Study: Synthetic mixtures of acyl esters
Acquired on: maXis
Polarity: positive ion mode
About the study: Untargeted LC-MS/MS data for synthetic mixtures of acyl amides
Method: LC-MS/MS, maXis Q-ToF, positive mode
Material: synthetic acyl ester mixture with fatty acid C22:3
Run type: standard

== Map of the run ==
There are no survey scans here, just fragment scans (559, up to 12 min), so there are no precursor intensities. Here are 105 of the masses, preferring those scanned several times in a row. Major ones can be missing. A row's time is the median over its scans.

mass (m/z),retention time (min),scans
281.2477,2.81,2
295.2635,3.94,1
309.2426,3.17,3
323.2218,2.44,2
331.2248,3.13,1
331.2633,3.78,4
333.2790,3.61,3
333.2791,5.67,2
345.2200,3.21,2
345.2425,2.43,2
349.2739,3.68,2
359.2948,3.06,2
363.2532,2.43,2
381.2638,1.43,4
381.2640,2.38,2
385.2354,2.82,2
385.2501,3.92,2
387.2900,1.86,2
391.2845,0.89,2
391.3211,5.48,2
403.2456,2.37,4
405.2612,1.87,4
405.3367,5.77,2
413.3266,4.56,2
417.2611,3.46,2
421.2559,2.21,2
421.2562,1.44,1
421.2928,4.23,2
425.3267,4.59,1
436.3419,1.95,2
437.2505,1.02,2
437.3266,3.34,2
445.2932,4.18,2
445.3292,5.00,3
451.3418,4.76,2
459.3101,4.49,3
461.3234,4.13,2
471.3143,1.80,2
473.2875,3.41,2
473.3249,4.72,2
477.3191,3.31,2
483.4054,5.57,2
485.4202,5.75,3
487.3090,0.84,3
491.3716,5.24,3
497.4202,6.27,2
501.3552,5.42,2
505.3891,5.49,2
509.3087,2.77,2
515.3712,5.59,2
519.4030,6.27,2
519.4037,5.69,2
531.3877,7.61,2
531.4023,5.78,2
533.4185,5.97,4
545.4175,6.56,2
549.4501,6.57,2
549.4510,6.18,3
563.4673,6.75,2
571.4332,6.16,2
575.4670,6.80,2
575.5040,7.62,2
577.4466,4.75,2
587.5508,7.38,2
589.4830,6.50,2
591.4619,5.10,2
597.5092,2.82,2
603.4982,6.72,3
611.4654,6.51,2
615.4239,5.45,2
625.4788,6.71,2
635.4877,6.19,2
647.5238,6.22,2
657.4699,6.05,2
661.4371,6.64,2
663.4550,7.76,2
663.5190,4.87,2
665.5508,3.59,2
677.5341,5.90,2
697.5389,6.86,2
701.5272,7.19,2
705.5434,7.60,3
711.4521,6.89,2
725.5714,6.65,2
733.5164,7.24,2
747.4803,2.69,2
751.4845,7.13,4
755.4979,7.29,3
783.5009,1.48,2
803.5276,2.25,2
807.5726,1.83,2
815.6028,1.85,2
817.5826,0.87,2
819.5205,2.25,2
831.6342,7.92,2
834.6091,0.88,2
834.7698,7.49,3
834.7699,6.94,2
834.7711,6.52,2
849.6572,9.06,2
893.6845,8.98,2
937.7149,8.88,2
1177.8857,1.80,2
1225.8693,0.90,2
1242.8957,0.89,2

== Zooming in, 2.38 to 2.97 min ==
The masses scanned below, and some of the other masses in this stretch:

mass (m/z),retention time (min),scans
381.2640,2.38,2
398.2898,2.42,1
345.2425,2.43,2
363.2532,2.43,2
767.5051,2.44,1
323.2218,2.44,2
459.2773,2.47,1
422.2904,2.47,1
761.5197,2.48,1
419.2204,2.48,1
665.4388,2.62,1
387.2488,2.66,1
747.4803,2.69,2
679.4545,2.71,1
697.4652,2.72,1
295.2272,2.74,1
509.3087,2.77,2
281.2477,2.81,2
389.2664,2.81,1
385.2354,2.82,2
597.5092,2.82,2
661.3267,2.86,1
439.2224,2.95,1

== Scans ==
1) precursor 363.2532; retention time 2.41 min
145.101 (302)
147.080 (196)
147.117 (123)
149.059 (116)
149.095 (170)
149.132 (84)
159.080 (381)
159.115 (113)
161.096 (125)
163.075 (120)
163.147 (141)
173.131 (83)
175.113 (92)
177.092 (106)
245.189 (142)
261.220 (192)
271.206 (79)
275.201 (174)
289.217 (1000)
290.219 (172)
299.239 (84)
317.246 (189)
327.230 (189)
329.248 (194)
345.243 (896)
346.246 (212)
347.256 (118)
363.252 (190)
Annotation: The ion is C22H35O4+. Confidence 0.99.
Peak formulas, by exact mass:
- 147.080 C10H11O+
- 149.059 C9H9O2+
- 149.095 C10H13O+
- 159.080 C11H11O+
- 161.096 C11H13O+
- 163.075 C10H11O2+
- 245.189 C17H25O+
- 271.206 C19H27O+
- 275.201 C18H27O2+
- 289.217 C19H29O2+
- 363.252 C22H35O4+ (precursor)

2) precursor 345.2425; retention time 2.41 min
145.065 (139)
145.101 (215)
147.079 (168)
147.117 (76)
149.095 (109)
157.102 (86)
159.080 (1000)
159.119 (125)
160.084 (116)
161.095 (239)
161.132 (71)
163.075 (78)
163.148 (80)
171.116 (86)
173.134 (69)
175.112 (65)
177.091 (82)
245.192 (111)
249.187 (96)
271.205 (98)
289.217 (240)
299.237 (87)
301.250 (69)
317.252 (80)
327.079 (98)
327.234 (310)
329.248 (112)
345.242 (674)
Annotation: The ion is C22H33O3+. Confidence 0.97.
Peak formulas, by exact mass:
- 145.065 C10H9O+
- 149.095 C10H13O+
- 157.102 C12H13+
- 159.080 C11H11O+
- 161.095 C11H13O+
- 163.075 C10H11O2+
- 171.116 C13H15+
- 175.112 C12H15O+
- 177.091 C11H13O2+
- 271.205 C19H27O+
- 299.237 C21H31O+
- 345.242 C22H33O3+ (precursor)

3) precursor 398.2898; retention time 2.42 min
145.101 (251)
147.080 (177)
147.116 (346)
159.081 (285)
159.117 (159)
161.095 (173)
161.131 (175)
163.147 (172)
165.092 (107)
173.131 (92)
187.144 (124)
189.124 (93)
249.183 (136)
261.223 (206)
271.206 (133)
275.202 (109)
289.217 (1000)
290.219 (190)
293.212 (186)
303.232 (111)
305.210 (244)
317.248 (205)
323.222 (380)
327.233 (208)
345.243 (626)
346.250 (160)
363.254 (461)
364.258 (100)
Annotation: Tentative composition C22H40NO5+. Confidence 0.84.
Peak formulas, by exact mass:
- 147.080 C10H11O+
- 159.081 C11H11O+
- 161.095 C11H13O+
- 271.206 C19H27O+
- 289.217 C19H29O2+
- 303.232 C20H31O2+
- 305.210 C19H29O3+
- 317.248 C21H33O2+
- 323.222 C19H31O4+
- 345.243 C22H33O3+
- 346.250 C22H34O3+•
Possible structures for C22H36O5 [M+NH4]+ (probability):
- Limaprost, CCCCC(C)CC(O)C=CC1C(O)CC(=O)C1CCCCC=CC(=O)O 0.23
- Dihomo-PGI2, CCCCCC(O)C=CC1C(O)CC2OC(=CCCCCCC(=O)O)CC21 0.03
- none of these 0.74

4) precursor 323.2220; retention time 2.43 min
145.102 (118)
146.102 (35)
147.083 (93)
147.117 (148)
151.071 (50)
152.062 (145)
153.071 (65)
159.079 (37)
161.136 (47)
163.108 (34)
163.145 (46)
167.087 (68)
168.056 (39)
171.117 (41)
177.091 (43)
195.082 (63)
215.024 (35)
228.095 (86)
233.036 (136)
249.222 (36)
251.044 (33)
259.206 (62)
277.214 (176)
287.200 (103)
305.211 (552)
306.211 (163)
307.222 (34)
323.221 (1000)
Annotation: Ion C19H31O4+, likely [M+H]+ of C19H30O4; structure open. Confidence 0.82.
Peak formulas, by exact mass:
- 152.062 C12H8+•
- 171.117 C13H15+
- 177.091 C11H13O2+
- 259.206 C18H27O+
- 287.200 C19H27O2+
- 305.211 C19H29O3+
- 323.221 C19H31O4+ (precursor)

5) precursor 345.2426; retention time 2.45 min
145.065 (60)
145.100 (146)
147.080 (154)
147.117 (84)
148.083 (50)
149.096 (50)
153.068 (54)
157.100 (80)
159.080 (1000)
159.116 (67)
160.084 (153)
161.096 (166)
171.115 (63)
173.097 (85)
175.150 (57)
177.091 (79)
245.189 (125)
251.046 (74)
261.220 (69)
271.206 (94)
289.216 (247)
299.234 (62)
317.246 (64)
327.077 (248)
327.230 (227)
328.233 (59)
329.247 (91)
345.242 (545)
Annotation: The ion is C22H33O3+. Confidence 0.97.
Peak formulas, by exact mass:
- 145.065 C10H9O+
- 147.080 C10H11O+
- 149.096 C10H13O+
- 159.080 C11H11O+
- 161.096 C11H13O+
- 173.097 C12H13O+
- 177.091 C11H13O2+
- 245.189 C17H25O+
- 261.220 C18H29O+
- 271.206 C19H27O+
- 289.216 C19H29O2+
- 345.242 C22H33O3+ (precursor)

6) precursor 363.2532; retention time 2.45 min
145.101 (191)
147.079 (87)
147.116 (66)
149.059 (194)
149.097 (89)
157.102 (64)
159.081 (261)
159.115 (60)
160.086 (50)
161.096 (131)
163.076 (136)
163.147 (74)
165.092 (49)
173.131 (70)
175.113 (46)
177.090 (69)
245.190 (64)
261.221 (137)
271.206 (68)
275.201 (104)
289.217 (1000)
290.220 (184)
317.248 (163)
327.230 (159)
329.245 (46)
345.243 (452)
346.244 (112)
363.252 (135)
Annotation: The ion is C22H35O4+.

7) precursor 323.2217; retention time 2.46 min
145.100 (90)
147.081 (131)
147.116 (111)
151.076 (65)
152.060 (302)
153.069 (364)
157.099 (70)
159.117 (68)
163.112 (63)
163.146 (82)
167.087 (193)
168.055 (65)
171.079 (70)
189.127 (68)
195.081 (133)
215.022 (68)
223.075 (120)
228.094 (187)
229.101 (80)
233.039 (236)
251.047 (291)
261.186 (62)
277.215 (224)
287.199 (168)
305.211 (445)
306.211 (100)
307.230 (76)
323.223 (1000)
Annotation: Ion C19H31O4+, likely [M+H]+ of C19H30O4; structure open.

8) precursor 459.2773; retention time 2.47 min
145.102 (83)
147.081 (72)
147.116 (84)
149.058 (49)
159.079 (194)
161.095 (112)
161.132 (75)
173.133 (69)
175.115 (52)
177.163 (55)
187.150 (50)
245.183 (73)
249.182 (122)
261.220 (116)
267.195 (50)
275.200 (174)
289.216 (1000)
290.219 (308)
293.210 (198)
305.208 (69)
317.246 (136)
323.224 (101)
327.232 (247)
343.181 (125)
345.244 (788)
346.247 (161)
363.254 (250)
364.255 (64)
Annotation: By mass alone: 173.133 C13H17+. No confident formula. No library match.

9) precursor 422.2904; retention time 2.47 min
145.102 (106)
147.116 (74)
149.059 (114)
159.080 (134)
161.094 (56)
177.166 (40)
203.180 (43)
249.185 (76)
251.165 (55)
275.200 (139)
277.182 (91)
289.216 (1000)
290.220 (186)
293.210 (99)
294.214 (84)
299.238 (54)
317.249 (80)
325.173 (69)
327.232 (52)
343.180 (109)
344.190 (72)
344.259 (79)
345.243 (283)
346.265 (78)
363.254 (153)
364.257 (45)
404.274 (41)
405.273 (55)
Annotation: The ion is C24H40NO5+. Confidence 0.98.
Peak formulas, by exact mass:
- 149.059 C9H9O2+
- 159.080 C11H11O+
- 203.180 C15H23+
- 249.185 C16H25O2+
- 251.165 C15H23O3+
- 275.200 C18H27O2+
- 289.216 C19H29O2+
- 293.210 C18H29O3+
- 327.232 C22H31O2+

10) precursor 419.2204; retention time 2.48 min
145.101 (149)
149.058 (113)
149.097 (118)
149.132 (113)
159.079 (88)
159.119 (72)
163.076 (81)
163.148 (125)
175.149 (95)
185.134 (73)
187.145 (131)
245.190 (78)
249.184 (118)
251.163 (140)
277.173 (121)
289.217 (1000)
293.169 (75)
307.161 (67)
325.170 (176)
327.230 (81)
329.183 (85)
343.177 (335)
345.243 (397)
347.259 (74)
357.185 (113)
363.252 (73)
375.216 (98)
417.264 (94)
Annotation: Tentative composition C22H36KO5+. This ion alone may not settle the call. Confidence 0.62.
Peak formulas, by exact mass:
- 159.079 C11H11O+
- 163.076 C10H11O2+
- 245.190 C17H25O+
- 249.184 C16H25O2+
- 251.163 C15H23O3+
- 289.217 C19H29O2+
- 345.243 C22H33O3+
- 363.252 C22H35O4+

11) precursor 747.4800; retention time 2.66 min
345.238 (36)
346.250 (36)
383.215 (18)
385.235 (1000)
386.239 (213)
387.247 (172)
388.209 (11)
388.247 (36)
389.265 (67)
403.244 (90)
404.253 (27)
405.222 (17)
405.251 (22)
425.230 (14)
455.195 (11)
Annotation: Tentative composition C44H68NaO8+. Confidence 0.76.
Peak formulas, by exact mass:
- 385.235 C22H34NaO4+
- 389.265 C22H38NaO4+
- 403.244 C22H36NaO5+

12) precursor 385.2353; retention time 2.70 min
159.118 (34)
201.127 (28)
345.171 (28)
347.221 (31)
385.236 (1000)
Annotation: Tentative composition C22H34NaO4+. Confidence 0.80.
Peak formulas, by exact mass:
- 201.127 C14H17O+
- 347.221 C21H31O4+
- 385.236 C22H34NaO4+ (precursor)

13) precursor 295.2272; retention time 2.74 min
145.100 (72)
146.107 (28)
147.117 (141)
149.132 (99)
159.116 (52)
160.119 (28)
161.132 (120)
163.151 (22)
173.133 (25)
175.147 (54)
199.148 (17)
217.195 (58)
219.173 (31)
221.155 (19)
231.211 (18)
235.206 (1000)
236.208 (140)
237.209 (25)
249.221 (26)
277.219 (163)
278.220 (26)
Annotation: The ion is C18H31O3+. Confidence 0.99.
Peak formulas, by exact mass:
- 175.147 C13H19+
- 217.195 C16H25+
- 235.206 C16H27O+
Possible structures for C18H30O3 [M+H]+ (probability):
- CC(=O)OC1(C)CCC2C(C)(C)CCCC2(C)C1CC=O 0.10
- CCCCC1OCC2(COC(C)=O)C(C)C=C(C)C1C2C 0.06
- none of these 0.84

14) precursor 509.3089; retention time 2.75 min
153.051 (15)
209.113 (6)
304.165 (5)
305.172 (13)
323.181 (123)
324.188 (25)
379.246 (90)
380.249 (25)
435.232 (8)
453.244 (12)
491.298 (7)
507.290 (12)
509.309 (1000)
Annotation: Ion C26H46NaO8+, likely [M+Na]+ of C26H46O8; structure open.

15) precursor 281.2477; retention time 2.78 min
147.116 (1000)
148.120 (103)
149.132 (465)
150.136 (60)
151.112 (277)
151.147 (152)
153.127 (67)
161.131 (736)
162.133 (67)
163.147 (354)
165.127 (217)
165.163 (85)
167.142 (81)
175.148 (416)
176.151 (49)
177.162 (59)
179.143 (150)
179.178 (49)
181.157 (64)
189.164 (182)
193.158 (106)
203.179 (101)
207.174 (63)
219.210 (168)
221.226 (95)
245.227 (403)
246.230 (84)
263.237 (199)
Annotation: Ion C18H33O2+, likely [M+H]+ of C18H32O2; structure open. Confidence 0.91.
Peak formulas, by exact mass:
- 151.112 C10H15O+
- 151.147 C11H19+
- 153.127 C10H17O+
- 165.127 C11H17O+
- 165.163 C12H21+
- 179.143 C12H19O+
- 193.158 C13H21O+
- 203.179 C15H23+
- 207.174 C14H23O+
- 219.210 C16H27+
- 221.226 C16H29+
- 245.227 C18H29+
- 263.237 C18H31O+

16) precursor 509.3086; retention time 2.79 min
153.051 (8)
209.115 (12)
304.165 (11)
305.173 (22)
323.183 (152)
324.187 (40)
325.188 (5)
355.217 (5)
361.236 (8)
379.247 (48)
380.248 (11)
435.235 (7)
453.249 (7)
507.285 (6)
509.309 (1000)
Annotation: Ion C26H46NaO8+, likely [M+Na]+ of C26H46O8; structure open. Confidence 0.95.
Peak formulas, by exact mass:
- 209.115 C10H18NaO3+
- 305.173 C16H26NaO4+
- 323.183 C16H28NaO5+
- 379.247 C22H35O5+
- 435.235 C22H36NaO7+
- 509.309 C26H46NaO8+ (precursor)

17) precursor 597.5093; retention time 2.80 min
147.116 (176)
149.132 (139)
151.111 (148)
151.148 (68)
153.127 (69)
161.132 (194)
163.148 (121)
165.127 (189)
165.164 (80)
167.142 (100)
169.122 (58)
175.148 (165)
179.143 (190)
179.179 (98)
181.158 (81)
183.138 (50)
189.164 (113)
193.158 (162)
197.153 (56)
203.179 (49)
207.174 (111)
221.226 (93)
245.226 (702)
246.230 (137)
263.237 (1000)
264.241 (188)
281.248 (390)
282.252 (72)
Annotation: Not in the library, but it fragments like *OC(CC=CCCCCCCCC(=O)O)CCCCCC with * = one 18:1 acyl chain offset by +34.0055 = +H2O2. So [M+H]+ of C36H68O6. Likely change: two hydroxyls across a double bond. Treat the relationship as a lead only.
Peak formulas, by exact mass:
- 151.111 C10H15O+
- 151.148 C11H19+
- 153.127 C10H17O+
- 165.127 C11H17O+
- 165.164 C12H21+
- 167.142 C11H19O+
- 169.122 C10H17O2+
- 175.148 C13H19+
- 179.143 C12H19O+
- 179.179 C13H23+
- 181.158 C12H21O+
- 183.138 C11H19O2+
- 189.164 C14H21+
- 193.158 C13H21O+
- 197.153 C12H21O2+
- 203.179 C15H23+
- 221.226 C16H29+
- 245.226 C18H29+
- 263.237 C18H31O+

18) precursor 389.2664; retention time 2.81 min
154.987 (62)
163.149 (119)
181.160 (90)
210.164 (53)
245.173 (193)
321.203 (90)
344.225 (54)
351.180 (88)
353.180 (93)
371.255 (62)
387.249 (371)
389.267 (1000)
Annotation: Tentative composition C22H38NaO4+.

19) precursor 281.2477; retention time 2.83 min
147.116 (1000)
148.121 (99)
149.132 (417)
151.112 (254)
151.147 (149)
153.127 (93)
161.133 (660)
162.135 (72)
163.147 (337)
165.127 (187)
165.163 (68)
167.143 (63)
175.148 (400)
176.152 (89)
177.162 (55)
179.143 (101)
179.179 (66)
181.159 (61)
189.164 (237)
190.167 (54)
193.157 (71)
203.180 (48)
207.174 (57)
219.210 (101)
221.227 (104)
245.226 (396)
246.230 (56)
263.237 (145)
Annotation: Ion C18H33O2+, likely [M+H]+ of C18H32O2; structure open. Confidence 0.91.
Peak formulas, by exact mass:
- 151.112 C10H15O+
- 151.147 C11H19+
- 153.127 C10H17O+
- 165.127 C11H17O+
- 165.163 C12H21+
- 167.143 C11H19O+
- 179.143 C12H19O+
- 179.179 C13H23+
- 181.159 C12H21O+
- 203.180 C15H23+
- 207.174 C14H23O+
- 219.210 C16H27+
- 245.226 C18H29+
- 263.237 C18H31O+

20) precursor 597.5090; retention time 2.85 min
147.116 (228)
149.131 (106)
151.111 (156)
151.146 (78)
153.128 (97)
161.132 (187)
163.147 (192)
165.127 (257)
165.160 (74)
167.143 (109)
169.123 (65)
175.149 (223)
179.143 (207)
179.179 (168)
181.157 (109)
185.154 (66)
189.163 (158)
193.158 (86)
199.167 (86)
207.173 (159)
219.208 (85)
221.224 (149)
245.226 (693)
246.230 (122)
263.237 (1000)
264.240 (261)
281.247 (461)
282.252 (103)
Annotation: The ion is C36H69O6+. Confidence 0.99. Class: Fatty Acyls.
Peak formulas, by exact mass:
- 151.111 C10H15O+
- 153.128 C10H17O+
- 165.127 C11H17O+
- 167.143 C11H19O+
- 169.123 C10H17O2+
- 179.143 C12H19O+
- 179.179 C13H23+
- 189.163 C14H21+
- 193.158 C13H21O+
- 245.226 C18H29+
- 263.237 C18H31O+
- 281.247 C18H33O2+

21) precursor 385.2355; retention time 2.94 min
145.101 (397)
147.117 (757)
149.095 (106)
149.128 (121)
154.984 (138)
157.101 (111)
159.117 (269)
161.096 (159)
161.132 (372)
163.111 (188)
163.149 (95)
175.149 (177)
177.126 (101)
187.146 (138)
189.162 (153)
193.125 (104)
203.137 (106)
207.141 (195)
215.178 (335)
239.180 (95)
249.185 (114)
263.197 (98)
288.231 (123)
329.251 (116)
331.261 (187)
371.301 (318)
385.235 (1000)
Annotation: Ion C22H34NaO4+, likely [M+Na]+ of C22H34O4; structure open. Confidence 0.76. Class: Fatty Acyls.
Peak formulas, by exact mass:
- 157.101 C12H13+
- 161.096 C11H13O+
- 163.111 C11H15O+
- 175.149 C13H19+
- 177.126 C12H17O+
- 249.185 C16H25O2+
- 263.197 C15H28NaO2+
- 385.235 C22H34NaO4+ (precursor)

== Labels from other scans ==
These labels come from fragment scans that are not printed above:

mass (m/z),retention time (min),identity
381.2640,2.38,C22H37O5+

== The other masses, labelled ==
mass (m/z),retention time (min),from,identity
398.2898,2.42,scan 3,tentatively C22H40NO5+
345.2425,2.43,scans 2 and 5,C22H33O3+
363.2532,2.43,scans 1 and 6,C22H35O4+
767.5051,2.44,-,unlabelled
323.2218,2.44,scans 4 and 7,probably C19H30O4 [M+H]+
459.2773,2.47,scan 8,unlabelled
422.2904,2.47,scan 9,C24H40NO5+
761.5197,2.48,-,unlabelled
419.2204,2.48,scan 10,tentatively C22H36KO5+
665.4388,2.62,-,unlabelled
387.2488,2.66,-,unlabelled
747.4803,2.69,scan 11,tentatively C44H68NaO8+
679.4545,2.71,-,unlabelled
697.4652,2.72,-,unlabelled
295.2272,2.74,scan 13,C18H31O3+
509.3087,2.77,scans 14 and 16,probably C26H46O8 [M+Na]+
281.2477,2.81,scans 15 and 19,probably C18H32O2 [M+H]+
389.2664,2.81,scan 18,tentatively C22H38NaO4+
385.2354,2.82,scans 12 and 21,probably C22H34O4 [M+Na]+
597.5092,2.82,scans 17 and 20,probably C36H68O6 [M+H]+
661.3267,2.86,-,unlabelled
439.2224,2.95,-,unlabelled